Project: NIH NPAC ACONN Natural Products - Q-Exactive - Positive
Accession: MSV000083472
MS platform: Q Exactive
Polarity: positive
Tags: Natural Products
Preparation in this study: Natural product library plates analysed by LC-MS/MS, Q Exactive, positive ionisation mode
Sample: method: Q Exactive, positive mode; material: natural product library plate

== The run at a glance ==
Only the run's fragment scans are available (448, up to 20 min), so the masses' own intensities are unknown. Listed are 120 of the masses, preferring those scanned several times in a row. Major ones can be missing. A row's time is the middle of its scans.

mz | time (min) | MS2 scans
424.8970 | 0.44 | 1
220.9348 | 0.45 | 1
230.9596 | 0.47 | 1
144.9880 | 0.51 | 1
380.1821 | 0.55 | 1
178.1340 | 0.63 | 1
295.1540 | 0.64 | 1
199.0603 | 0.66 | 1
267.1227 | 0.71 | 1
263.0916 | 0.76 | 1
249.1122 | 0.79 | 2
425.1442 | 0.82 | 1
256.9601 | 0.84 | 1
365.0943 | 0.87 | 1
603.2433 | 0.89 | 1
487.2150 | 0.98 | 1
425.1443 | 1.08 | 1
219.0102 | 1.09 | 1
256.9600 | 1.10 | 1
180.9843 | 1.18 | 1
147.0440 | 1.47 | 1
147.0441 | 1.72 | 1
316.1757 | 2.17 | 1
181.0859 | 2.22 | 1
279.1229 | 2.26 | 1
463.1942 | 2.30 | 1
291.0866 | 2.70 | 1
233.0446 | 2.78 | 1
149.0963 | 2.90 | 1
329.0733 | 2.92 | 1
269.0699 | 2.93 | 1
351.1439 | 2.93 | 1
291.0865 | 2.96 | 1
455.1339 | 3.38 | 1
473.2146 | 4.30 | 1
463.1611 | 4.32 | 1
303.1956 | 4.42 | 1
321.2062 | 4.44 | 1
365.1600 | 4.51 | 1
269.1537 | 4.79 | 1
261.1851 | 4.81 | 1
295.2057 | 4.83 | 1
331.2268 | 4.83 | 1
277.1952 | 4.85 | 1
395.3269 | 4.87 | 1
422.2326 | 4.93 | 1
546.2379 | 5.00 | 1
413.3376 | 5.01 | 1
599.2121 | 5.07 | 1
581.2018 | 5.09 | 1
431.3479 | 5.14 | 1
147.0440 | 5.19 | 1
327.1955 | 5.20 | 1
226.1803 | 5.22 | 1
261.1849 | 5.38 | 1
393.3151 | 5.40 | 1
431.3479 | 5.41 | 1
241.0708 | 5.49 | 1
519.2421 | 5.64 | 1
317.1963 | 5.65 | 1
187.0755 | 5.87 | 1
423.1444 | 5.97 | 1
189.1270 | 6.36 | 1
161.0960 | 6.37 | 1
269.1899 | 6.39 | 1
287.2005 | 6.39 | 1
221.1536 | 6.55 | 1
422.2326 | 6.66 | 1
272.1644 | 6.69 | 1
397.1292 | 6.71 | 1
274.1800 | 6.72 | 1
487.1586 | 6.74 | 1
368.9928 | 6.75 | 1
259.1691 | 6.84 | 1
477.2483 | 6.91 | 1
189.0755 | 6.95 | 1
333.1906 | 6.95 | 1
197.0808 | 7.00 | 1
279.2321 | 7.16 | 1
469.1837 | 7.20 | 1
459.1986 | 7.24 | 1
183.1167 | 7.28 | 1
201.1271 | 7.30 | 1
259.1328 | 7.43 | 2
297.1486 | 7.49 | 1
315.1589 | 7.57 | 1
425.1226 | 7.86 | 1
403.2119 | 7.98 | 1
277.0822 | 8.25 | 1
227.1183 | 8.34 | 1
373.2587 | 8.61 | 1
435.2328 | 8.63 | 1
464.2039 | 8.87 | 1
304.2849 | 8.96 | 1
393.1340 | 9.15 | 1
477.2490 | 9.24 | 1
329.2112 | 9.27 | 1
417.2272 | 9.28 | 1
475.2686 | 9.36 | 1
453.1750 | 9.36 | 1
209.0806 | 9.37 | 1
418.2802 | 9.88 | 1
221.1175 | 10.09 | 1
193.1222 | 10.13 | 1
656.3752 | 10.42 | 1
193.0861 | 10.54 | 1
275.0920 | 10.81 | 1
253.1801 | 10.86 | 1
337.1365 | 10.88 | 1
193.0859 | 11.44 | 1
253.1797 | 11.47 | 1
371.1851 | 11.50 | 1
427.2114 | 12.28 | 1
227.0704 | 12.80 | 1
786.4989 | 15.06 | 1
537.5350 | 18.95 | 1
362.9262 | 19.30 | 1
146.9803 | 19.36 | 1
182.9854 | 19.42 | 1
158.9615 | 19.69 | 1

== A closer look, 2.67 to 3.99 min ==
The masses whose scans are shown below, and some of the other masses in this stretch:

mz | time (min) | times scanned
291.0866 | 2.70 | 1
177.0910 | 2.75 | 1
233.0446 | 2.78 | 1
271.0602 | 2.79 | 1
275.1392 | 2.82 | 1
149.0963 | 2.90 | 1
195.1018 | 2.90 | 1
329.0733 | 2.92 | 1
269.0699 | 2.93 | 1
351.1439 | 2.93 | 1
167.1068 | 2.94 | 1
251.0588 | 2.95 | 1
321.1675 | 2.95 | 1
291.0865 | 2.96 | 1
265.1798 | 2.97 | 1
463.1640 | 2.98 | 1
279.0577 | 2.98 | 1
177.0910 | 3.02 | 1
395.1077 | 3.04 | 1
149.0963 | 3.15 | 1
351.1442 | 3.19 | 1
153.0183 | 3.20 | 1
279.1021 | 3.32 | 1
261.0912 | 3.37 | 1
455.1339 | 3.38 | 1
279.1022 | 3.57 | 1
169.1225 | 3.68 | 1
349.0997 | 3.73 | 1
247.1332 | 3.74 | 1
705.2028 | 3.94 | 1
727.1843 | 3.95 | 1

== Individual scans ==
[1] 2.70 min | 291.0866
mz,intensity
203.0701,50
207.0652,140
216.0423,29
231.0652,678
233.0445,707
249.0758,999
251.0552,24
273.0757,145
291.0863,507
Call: Putatively Fonsecin (C15H14O6, [M+H]+): COc1cc(O)cc2cc3c(c(O)c12)C(=O)CC(C)(O)O3 Regioisomers cannot be ruled out by MS2. Class: Naphthopyrans.
Peak assignments: 203.0701 C12H11O3+ loss of C3H4O3 | 207.0652 C11H11O4+ loss of C4H4O2 | 231.0652 C13H11O4+ loss of C2H4O2 | 233.0445 C12H9O5+ loss of C3H6O | 249.0758 C13H13O5+ loss of C2H2O | 251.0552 C12H11O6+ loss of C3H4 | 273.0757 C15H13O5+ loss of H2O | 291.0863 precursor

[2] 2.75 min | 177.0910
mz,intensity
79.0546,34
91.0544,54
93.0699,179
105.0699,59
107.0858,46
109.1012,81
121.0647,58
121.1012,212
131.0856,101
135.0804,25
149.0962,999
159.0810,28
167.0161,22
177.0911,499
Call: Ion formula C11H13O2+; adduct and structure open. Confidence 1.00.
Peak assignments: 91.0544 C7H7+ loss of C4H6O2 | 93.0699 C7H9+ loss of C4H4O2 | 105.0699 C8H9+ loss of C3H4O2 | 107.0858 C8H11+ loss of C3H2O2 | 121.0647 C8H9O+ loss of C3H4O | 121.1012 C9H13+ loss of C2O2 | 131.0856 C10H11+ loss of CH2O2 | 149.0962 C10H13O+ loss of CO | 177.0911 precursor

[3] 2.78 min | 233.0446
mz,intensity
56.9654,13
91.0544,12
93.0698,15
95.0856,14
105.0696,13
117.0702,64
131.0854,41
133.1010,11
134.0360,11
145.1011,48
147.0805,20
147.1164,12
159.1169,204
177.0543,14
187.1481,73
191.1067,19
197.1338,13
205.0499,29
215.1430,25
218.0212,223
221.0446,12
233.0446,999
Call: Tentative composition C12H9O5+.

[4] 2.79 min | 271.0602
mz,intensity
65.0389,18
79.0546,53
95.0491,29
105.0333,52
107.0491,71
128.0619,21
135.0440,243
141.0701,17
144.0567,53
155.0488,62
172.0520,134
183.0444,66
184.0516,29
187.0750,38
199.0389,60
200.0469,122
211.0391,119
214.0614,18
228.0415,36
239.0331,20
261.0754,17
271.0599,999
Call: Ion formula C15H11O5+; adduct and structure open. Confidence 0.99.
Peak assignments: 65.0389 C5H5+ | 105.0333 C7H5O+ loss of C8H6O4 | 107.0491 C7H7O+ loss of C8H4O4 | 135.0440 C8H7O2+ loss of C7H4O3 | 141.0701 C11H9+ loss of C4H2O5 | 144.0567 C10H8O+• | 155.0488 C11H7O+ loss of C4H4O4 | 172.0520 C11H8O2+• | 183.0444 C12H7O2+ loss of C3H4O3 | 184.0516 C12H8O2+• | 187.0750 C12H11O2+ loss of C3O3 | 199.0389 C12H7O3+ loss of C3H4O2 | 200.0469 C12H8O3+• | 211.0391 C13H7O3+ loss of C2H4O2 | 228.0415 C13H8O4+• | 271.0599 precursor

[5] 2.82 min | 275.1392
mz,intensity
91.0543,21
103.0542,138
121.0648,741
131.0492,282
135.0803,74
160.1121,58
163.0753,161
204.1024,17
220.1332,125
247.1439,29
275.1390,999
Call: Ion formula C15H19N2O3+; adduct and structure open. Confidence 0.97.
Peak assignments: 103.0542 C8H7+ loss of C7H12N2O3 | 121.0648 C8H9O+ loss of C7H10N2O2 | 131.0492 C9H7O+ loss of C6H12N2O2 | 135.0803 C9H11O+ loss of C6H8N2O2 | 160.1121 C11H14N+ loss of C4H5NO3 | 163.0753 C10H11O2+ loss of C5H8N2O | 220.1332 C13H18NO2+ loss of C2HNO | 275.1390 precursor

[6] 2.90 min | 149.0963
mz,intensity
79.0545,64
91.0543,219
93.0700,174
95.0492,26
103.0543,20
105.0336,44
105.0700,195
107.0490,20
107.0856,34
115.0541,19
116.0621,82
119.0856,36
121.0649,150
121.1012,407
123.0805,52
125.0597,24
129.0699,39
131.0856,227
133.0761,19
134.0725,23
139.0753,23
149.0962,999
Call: Ion formula C10H13O+; adduct and structure open. Confidence 1.00.
Peak assignments: 79.0545 C6H7+ loss of C4H6O | 91.0543 C7H7+ loss of C3H6O | 93.0700 C7H9+ loss of C3H4O | 95.0492 C6H7O+ loss of C4H6 | 103.0543 C8H7+ loss of C2H6O | 105.0336 C7H5O+ loss of C3H8 | 105.0700 C8H9+ loss of C2H4O | 107.0490 C7H7O+ loss of C3H6 | 107.0856 C8H11+ loss of C2H2O | 115.0541 C9H7+ | 116.0621 C9H8+• | 119.0856 C9H11+ loss of CH2O | 121.0649 C8H9O+ loss of C2H4 | 121.1012 C9H13+ loss of CO | 123.0805 C8H11O+ loss of C2H2 | 131.0856 C10H11+ loss of H2O | 149.0962 precursor

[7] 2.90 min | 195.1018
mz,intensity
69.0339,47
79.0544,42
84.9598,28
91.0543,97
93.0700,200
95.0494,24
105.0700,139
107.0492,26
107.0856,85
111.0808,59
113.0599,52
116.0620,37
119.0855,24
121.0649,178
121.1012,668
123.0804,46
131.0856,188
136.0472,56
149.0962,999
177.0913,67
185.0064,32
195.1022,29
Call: Ion formula C11H15O3+; adduct and structure open. Confidence 1.00.
Peak assignments: 69.0339 C4H5O+ loss of C7H10O2 | 79.0544 C6H7+ loss of C5H8O3 | 91.0543 C7H7+ loss of C4H8O3 | 93.0700 C7H9+ loss of C4H6O3 | 105.0700 C8H9+ loss of C3H6O3 | 107.0856 C8H11+ loss of C3H4O3 | 111.0808 C7H11O+ loss of C4H4O2 | 113.0599 C6H9O2+ loss of C5H6O | 121.0649 C8H9O+ loss of C3H6O2 | 121.1012 C9H13+ loss of C2H2O3 | 123.0804 C8H11O+ loss of C3H4O2 | 131.0856 C10H11+ loss of CH2O2 + H2O | 149.0962 C10H13O+ loss of CH2O2 | 177.0913 C11H13O2+ loss of H2O | 195.1022 precursor

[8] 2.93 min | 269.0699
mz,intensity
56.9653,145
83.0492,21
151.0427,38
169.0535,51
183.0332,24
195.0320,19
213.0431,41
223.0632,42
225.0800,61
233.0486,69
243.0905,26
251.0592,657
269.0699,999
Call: Mass differences fit H2O to 251.0592, 2 H2O to 233.0486.

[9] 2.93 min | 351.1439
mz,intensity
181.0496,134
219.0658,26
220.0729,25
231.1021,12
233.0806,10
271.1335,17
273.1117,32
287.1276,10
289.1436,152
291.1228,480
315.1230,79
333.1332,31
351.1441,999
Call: Tentatively Penithochromone P, COc1cc(OC)c2c(=O)cc(CCCCC(O)CC(=O)O)oc2c1 or a related isomer (C18H22O7, [M+H]+). Confidence 0.51. Likely class: Benzopyrans.
Ranked candidates for C18H22O7 [M+H]+: Penithochromone P, COc1cc(OC)c2c(=O)cc(CCCCC(O)CC(=O)O)oc2c1: 0.40 | 7-(5,7-Dimethoxy-4-oxochromen-2-yl)-6-hydroxyheptanoic acid, COc1cc(OC)c2c(=O)cc(CC(O)CCCCC(=O)O)oc2c1: 0.19 | something else: 0.41
Peak assignments: 181.0496 C9H9O4+ loss of C9H14O3 | 219.0658 C12H11O4+ loss of C6H12O3 | 273.1117 C16H17O4+ loss of C2H6O3 | 289.1436 C17H21O4+ loss of CH2O3 | 291.1228 C16H19O5+ loss of C2H4O2 | 315.1230 C18H19O5+ loss of 2 H2O | 333.1332 C18H21O6+ loss of H2O | 351.1441 precursor

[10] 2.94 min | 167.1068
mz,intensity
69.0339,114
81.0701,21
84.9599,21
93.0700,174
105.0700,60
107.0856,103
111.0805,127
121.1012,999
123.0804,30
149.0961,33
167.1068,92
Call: Ion formula C10H15O2+; adduct and structure open. Confidence 1.00.
Peak assignments: 69.0339 C4H5O+ loss of C6H10O | 93.0700 C7H9+ loss of C3H6O2 | 105.0700 C8H9+ loss of C2H6O2 | 107.0856 C8H11+ loss of C2H4O2 | 111.0805 C7H11O+ loss of C3H4O | 121.1012 C9H13+ loss of CH2O2 | 167.1068 precursor

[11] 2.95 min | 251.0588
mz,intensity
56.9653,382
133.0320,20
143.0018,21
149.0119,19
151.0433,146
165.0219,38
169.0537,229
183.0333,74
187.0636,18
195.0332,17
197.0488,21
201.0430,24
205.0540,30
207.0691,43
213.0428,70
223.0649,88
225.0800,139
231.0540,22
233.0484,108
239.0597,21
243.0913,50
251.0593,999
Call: Mass differences fit H2O to 233.0484, CO to 223.0649, CO2 to 207.0691.

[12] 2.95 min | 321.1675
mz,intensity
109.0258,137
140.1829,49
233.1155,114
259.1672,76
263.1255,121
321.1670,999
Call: Ion formula C16H26NaO5+; adduct and structure open. Confidence 0.94.
Peak assignments: 109.0258 C4H6NaO2+ | 233.1155 C12H18NaO3+ loss of C4H8O2 | 259.1672 C15H24NaO2+ loss of CH2O3 | 263.1255 C13H20NaO4+ loss of C3H6O | 321.1670 precursor

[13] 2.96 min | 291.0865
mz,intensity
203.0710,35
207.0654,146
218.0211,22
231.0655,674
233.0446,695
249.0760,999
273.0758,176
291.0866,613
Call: Fonsecin, C15H14O6, [M+H]+, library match (level 2). SMILES COc1cc(O)cc2cc3c(c(O)c12)C(=O)CC(C)(O)O3.
Peak assignments: 203.0710 C12H11O3+ loss of C3H4O3 | 207.0654 C11H11O4+ loss of C4H4O2 | 231.0655 C13H11O4+ loss of C2H4O2 | 233.0446 C12H9O5+ loss of C3H6O | 249.0760 C13H13O5+ loss of C2H2O | 273.0758 C15H13O5+ loss of H2O | 291.0866 precursor

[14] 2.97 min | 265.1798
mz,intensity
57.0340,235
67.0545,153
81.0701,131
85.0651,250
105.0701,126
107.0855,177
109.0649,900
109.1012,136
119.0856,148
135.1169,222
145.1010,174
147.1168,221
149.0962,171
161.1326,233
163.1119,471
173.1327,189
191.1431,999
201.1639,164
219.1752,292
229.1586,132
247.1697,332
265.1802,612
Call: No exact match. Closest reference: Walleminone, C=C1CC(O)C(O)C(C)C(=O)CC2C1CC2(C)C ([M+H-H2O]+ 235.1693), shifted by +30.0106 (+CH2O). That gives C16H25O3+. The link is tentative.
Peak assignments: 67.0545 C5H7+ loss of C11H18O3 | 81.0701 C6H9+ loss of C10H16O3 | 105.0701 C8H9+ loss of C8H16O3 | 107.0855 C8H11+ loss of C8H14O3 | 109.0649 C7H9O+ loss of C9H16O2 | 109.1012 C8H13+ loss of C8H12O3 | 119.0856 C9H11+ loss of C7H14O3 | 135.1169 C10H15+ loss of C6H10O3 | 145.1010 C11H13+ loss of C5H12O3 | 147.1168 C11H15+ loss of C5H10O3 | 149.0962 C10H13O+ loss of C6H12O2 | 161.1326 C12H17+ loss of C4H8O3 | 163.1119 C11H15O+ loss of C5H10O2 | 173.1327 C13H17+ loss of C3H8O3 | 191.1431 C13H19O+ loss of C3H6O2 | 219.1752 C15H23O+ loss of CH2O2 | 229.1586 C16H21O+ loss of 2 H2O | 247.1697 C16H23O2+ loss of H2O | 265.1802 precursor

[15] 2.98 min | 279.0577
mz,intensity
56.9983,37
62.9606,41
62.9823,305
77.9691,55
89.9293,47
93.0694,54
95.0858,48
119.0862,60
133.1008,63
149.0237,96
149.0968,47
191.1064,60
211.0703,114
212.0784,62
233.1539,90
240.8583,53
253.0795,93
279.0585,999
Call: No confident match or formula.

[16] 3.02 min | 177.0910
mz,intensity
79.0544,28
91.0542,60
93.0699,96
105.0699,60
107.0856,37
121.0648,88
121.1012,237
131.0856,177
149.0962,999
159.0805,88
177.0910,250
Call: Ion formula C11H13O2+; adduct and structure open. Confidence 1.00.
Peak assignments: 91.0542 C7H7+ loss of C4H6O2 | 93.0699 C7H9+ loss of C4H4O2 | 105.0699 C8H9+ loss of C3H4O2 | 121.0648 C8H9O+ loss of C3H4O | 121.1012 C9H13+ loss of C2O2 | 131.0856 C10H11+ loss of CH2O2 | 149.0962 C10H13O+ loss of CO | 159.0805 C11H11O+ loss of H2O | 177.0910 precursor

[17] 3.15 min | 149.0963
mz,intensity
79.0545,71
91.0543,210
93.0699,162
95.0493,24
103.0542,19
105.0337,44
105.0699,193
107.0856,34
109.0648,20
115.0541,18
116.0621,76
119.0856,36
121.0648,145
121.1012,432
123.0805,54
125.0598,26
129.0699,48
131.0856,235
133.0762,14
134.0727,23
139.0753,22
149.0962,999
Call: Ion formula C10H13O+; adduct and structure open. Confidence 1.00.
Peak assignments: 79.0545 C6H7+ loss of C4H6O | 91.0543 C7H7+ loss of C3H6O | 93.0699 C7H9+ loss of C3H4O | 95.0493 C6H7O+ loss of C4H6 | 103.0542 C8H7+ loss of C2H6O | 105.0337 C7H5O+ loss of C3H8 | 105.0699 C8H9+ loss of C2H4O | 107.0856 C8H11+ loss of C2H2O | 109.0648 C7H9O+ loss of C3H4 | 115.0541 C9H7+ | 116.0621 C9H8+• | 119.0856 C9H11+ loss of CH2O | 121.0648 C8H9O+ loss of C2H4 | 121.1012 C9H13+ loss of CO | 123.0805 C8H11O+ loss of C2H2 | 131.0856 C10H11+ loss of H2O | 149.0962 precursor

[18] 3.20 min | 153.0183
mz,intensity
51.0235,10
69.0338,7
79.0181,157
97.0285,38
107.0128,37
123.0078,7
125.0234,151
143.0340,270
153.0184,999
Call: Ion formula C7H5O4+; adduct and structure open. Confidence 1.00.
Peak assignments: 79.0181 C5H3O+ loss of C2H2O3 | 97.0285 C5H5O2+ loss of C2O2 | 125.0234 C6H5O3+ loss of CO | 153.0184 precursor

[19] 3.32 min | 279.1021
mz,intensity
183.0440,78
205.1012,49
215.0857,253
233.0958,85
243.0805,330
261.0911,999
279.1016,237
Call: Ion formula C18H15O3+; adduct and structure open. Confidence 1.00.
Peak assignments: 183.0440 C12H7O2+ loss of C6H8O | 205.1012 C16H13+ loss of C2H2O3 | 215.0857 C17H11+ loss of CH2O2 + H2O | 233.0958 C17H13O+ loss of CH2O2 | 243.0805 C18H11O+ loss of 2 H2O | 261.0911 C18H13O2+ loss of H2O | 279.1016 precursor

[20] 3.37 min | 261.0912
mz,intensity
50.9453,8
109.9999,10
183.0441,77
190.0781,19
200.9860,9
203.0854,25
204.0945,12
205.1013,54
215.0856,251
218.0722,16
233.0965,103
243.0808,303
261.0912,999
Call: Ion formula C18H13O2+; adduct and structure open. Confidence 1.00.
Peak assignments: 183.0441 C12H7O2+ loss of C6H6 | 203.0854 C16H11+ loss of C2H2O2 | 205.1013 C16H13+ loss of C2O2 | 215.0856 C17H11+ loss of CH2O2 | 233.0965 C17H13O+ loss of CO | 243.0808 C18H11O+ loss of H2O | 261.0912 precursor

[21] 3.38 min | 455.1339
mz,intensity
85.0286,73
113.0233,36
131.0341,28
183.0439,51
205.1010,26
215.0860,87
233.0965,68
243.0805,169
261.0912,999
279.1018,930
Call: C24H23O9+; most likely C24H22O9 as [M+H]+. No structure assigned. Confidence 0.98.
Ranked candidates for C24H22O9 [M+H]+: Echoside C, O=C(O)C1OC(Oc2c(-c3ccccc3)cc(O)c(-c3ccccc3)c2O)C(O)C(O)C1O: 0.08 | O=C(O)C1OC(Oc2cc(-c3ccccc3)c(O)c(O)c2-c2ccccc2)C(O)C(O)C1O: 0.04 | something else: 0.88
Peak assignments: 85.0286 C4H5O2+ | 183.0439 C12H7O2+ | 215.0860 C17H11+ | 233.0965 C17H13O+ | 243.0805 C18H11O+ | 261.0912 C18H13O2+ loss of C6H10O7 | 279.1018 C18H15O3+ loss of C6H8O6

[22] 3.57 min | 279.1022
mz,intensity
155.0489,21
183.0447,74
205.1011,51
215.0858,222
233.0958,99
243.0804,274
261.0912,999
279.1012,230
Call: C18H15O3+; most likely C18H14O3 as [M+H]+. No structure assigned. Confidence 0.89.
Peak assignments: 183.0447 C12H7O2+ loss of C6H8O | 205.1011 C16H13+ loss of C2H2O3 | 215.0858 C17H11+ loss of CH2O2 + H2O | 233.0958 C17H13O+ loss of CH2O2 | 243.0804 C18H11O+ loss of 2 H2O | 261.0912 C18H13O2+ loss of H2O | 279.1012 precursor

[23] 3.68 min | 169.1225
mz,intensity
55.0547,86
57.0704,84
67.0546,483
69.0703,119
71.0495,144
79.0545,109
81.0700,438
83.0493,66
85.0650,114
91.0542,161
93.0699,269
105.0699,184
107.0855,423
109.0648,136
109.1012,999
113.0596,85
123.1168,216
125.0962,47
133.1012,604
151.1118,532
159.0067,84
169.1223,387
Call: Ion formula C10H17O2+; adduct and structure open. Confidence 1.00. Likely class: Lactones.
Peak assignments: 55.0547 C4H7+ loss of C6H10O2 | 57.0704 C4H9+ loss of C6H8O2 | 67.0546 C5H7+ loss of C5H10O2 | 69.0703 C5H9+ loss of C5H8O2 | 71.0495 C4H7O+ loss of C6H10O | 79.0545 C6H7+ loss of C4H10O2 | 81.0700 C6H9+ loss of C4H8O2 | 83.0493 C5H7O+ loss of C5H10O | 85.0650 C5H9O+ loss of C5H8O | 91.0542 C7H7+ | 93.0699 C7H9+ loss of C3H8O2 | 105.0699 C8H9+ | 107.0855 C8H11+ loss of C2H6O2 | 109.0648 C7H9O+ loss of C3H8O | 109.1012 C8H13+ loss of C2H4O2 | 113.0596 C6H9O2+ loss of C4H8 | 123.1168 C9H15+ loss of CH2O2 | 125.0962 C8H13O+ loss of C2H4O | 133.1012 C10H13+ loss of 2 H2O | 151.1118 C10H15O+ loss of H2O | 169.1223 precursor

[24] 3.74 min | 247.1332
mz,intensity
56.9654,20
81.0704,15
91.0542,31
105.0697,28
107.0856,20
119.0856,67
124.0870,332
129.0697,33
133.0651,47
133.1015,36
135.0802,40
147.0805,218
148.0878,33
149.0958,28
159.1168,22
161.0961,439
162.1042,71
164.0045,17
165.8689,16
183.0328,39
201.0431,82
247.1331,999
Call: C15H19O3+; most likely C15H18O3 as [M+H]+. No structure assigned. Confidence 0.81.
Ranked candidates for C15H18O3 [M+H]+: Leucodin, CC1=CC(=O)C2=C(C)CCC3C(C)C(=O)OC3C12: 0.08 | C=C1C(=O)OC2CC(C)C3CC(=O)C(C)=C3CC12: 0.04 | something else: 0.88
Peak assignments: 91.0542 C7H7+ loss of C8H12O3 | 105.0697 C8H9+ loss of C7H10O3 | 107.0856 C8H11+ loss of C7H8O3 | 119.0856 C9H11+ loss of C6H8O3 | 129.0697 C10H9+ loss of C5H10O3 | 133.0651 C9H9O+ loss of C6H10O2 | 133.1015 C10H13+ loss of C5H6O3 | 135.0802 C9H11O+ loss of C6H8O2 | 147.0805 C10H11O+ loss of C5H8O2 | 149.0958 C10H13O+ loss of C5H6O2 | 159.1168 C12H15+ loss of C3H4O3 | 161.0961 C11H13O+ loss of C4H6O2 | 162.1042 C11H14O+• | 247.1331 precursor

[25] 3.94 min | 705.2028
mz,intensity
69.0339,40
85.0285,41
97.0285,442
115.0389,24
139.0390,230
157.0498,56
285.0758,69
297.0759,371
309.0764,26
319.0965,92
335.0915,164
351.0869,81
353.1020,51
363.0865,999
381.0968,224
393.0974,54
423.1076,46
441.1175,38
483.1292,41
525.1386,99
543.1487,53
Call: C33H36O17, [M+H]+, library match (level 2). SMILES COc1c(C2OCC(OC(C)=O)C(OC(C)=O)C2OC(C)=O)c(O)cc2oc(-c3ccc(OC4OC(CO)C(O)C(O)C4O)cc3)cc(=O)c12 Regioisomers cannot be ruled out by MS2.
Peak assignments: 69.0339 C4H5O+ | 85.0285 C4H5O2+ | 97.0285 C5H5O2+ | 115.0389 C5H7O3+ | 139.0390 C7H7O3+ | 157.0498 C7H9O4+ | 285.0758 C16H13O5+ | 297.0759 C17H13O5+ | 309.0764 C18H13O5+ | 319.0965 C20H15O4+ | 335.0915 C20H15O5+ | 351.0869 C20H15O6+ | 353.1020 C20H17O6+ | 363.0865 C21H15O6+ | 381.0968 C21H17O7+ | 393.0974 C22H17O7+ | 423.1076 C23H19O8+ | 441.1175 C23H21O9+ | 483.1292 C25H23O10+ | 525.1386 C27H25O11+ loss of C6H12O6 | 543.1487 C27H27O12+ loss of C6H10O5

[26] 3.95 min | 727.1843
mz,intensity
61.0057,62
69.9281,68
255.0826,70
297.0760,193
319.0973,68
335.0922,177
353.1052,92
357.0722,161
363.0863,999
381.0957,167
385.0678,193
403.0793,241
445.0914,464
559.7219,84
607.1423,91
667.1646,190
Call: Appears at about the same time as scan 25, and together they fit one molecule, C33H36O17, as [M+H]+ there and [M+Na]+ here. C33H36O17, [M+Na]+: COc1c(C2OCC(OC(C)=O)C(OC(C)=O)C2OC(C)=O)c(O)cc2oc(-c3ccc(OC4OC(CO)C(O)C(O)C4O)cc3)cc(=O)c12 or an isomer (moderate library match).
Peak assignments: 297.0760 C17H13O5+ | 319.0973 C20H15O4+ | 335.0922 C20H15O5+ | 353.1052 C11H22NaO11+ | 357.0722 C20H14NaO5+ | 363.0863 C21H15O6+ | 385.0678 C21H14NaO6+ | 403.0793 C21H16NaO7+ | 445.0914 C25H17O8+ | 607.1423 C29H28NaO13+ loss of C4H8O4 | 667.1646 C31H32NaO15+ loss of C2H4O2

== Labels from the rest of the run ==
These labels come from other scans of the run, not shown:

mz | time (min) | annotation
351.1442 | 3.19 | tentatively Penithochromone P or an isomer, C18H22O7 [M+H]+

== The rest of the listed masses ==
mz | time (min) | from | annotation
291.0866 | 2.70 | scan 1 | putatively Fonsecin, C15H14O6 [M+H]+
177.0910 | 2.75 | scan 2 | C11H13O2+
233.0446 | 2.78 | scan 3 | tentatively C12H9O5+
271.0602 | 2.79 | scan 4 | C15H11O5+
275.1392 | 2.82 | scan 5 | C15H19N2O3+
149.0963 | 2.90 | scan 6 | C10H13O+
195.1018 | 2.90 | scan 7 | C11H15O3+
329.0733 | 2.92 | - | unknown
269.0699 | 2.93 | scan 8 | unknown
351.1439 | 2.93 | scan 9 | tentatively Penithochromone P or an isomer, C18H22O7 [M+H]+
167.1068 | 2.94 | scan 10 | C10H15O2+
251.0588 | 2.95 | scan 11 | unknown
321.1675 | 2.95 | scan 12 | C16H26NaO5+
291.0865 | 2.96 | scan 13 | putatively Fonsecin, C15H14O6 [M+H]+
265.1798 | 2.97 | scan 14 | C16H25O3+
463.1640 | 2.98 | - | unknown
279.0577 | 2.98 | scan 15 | unknown
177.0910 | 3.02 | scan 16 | C11H13O2+
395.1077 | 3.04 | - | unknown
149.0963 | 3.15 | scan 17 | C10H13O+
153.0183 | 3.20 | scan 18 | C7H5O4+
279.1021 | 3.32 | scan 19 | C18H15O3+
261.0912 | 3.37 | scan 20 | C18H13O2+
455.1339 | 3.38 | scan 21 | probably C24H22O9 [M+H]+
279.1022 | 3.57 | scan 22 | probably C18H14O3 [M+H]+
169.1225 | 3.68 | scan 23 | C10H17O2+
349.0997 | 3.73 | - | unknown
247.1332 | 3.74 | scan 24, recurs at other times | probably C15H18O3 [M+H]+ (perhaps background, or a peak's tail)
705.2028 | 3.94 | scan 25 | putatively COc1c(C2OCC(OC(C)=O)C(OC(C)=O)C2OC(C)=O)c(O)cc2oc(-c3ccc(OC4OC(CO)C(O)C(O)C4O)cc3)cc(=O)c12 or an isomer, C33H36O17 [M+H]+
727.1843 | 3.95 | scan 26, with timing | probably [M+Na]+ of the molecule that gives 705.2028 (C33H36O17)

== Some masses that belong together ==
- At 3.94 min, 2 masses probably come from one molecule, putatively COc1c(C2OCC(OC(C)=O)C(OC(C)=O)C2OC(C)=O)c(O)cc2oc(-c3ccc(OC4OC(CO)C(O)C(O)C4O)cc3)cc(=O)c12 or an isomer (C33H36O17): 705.2028 [M+H]+ and 727.1843 [M+Na]+.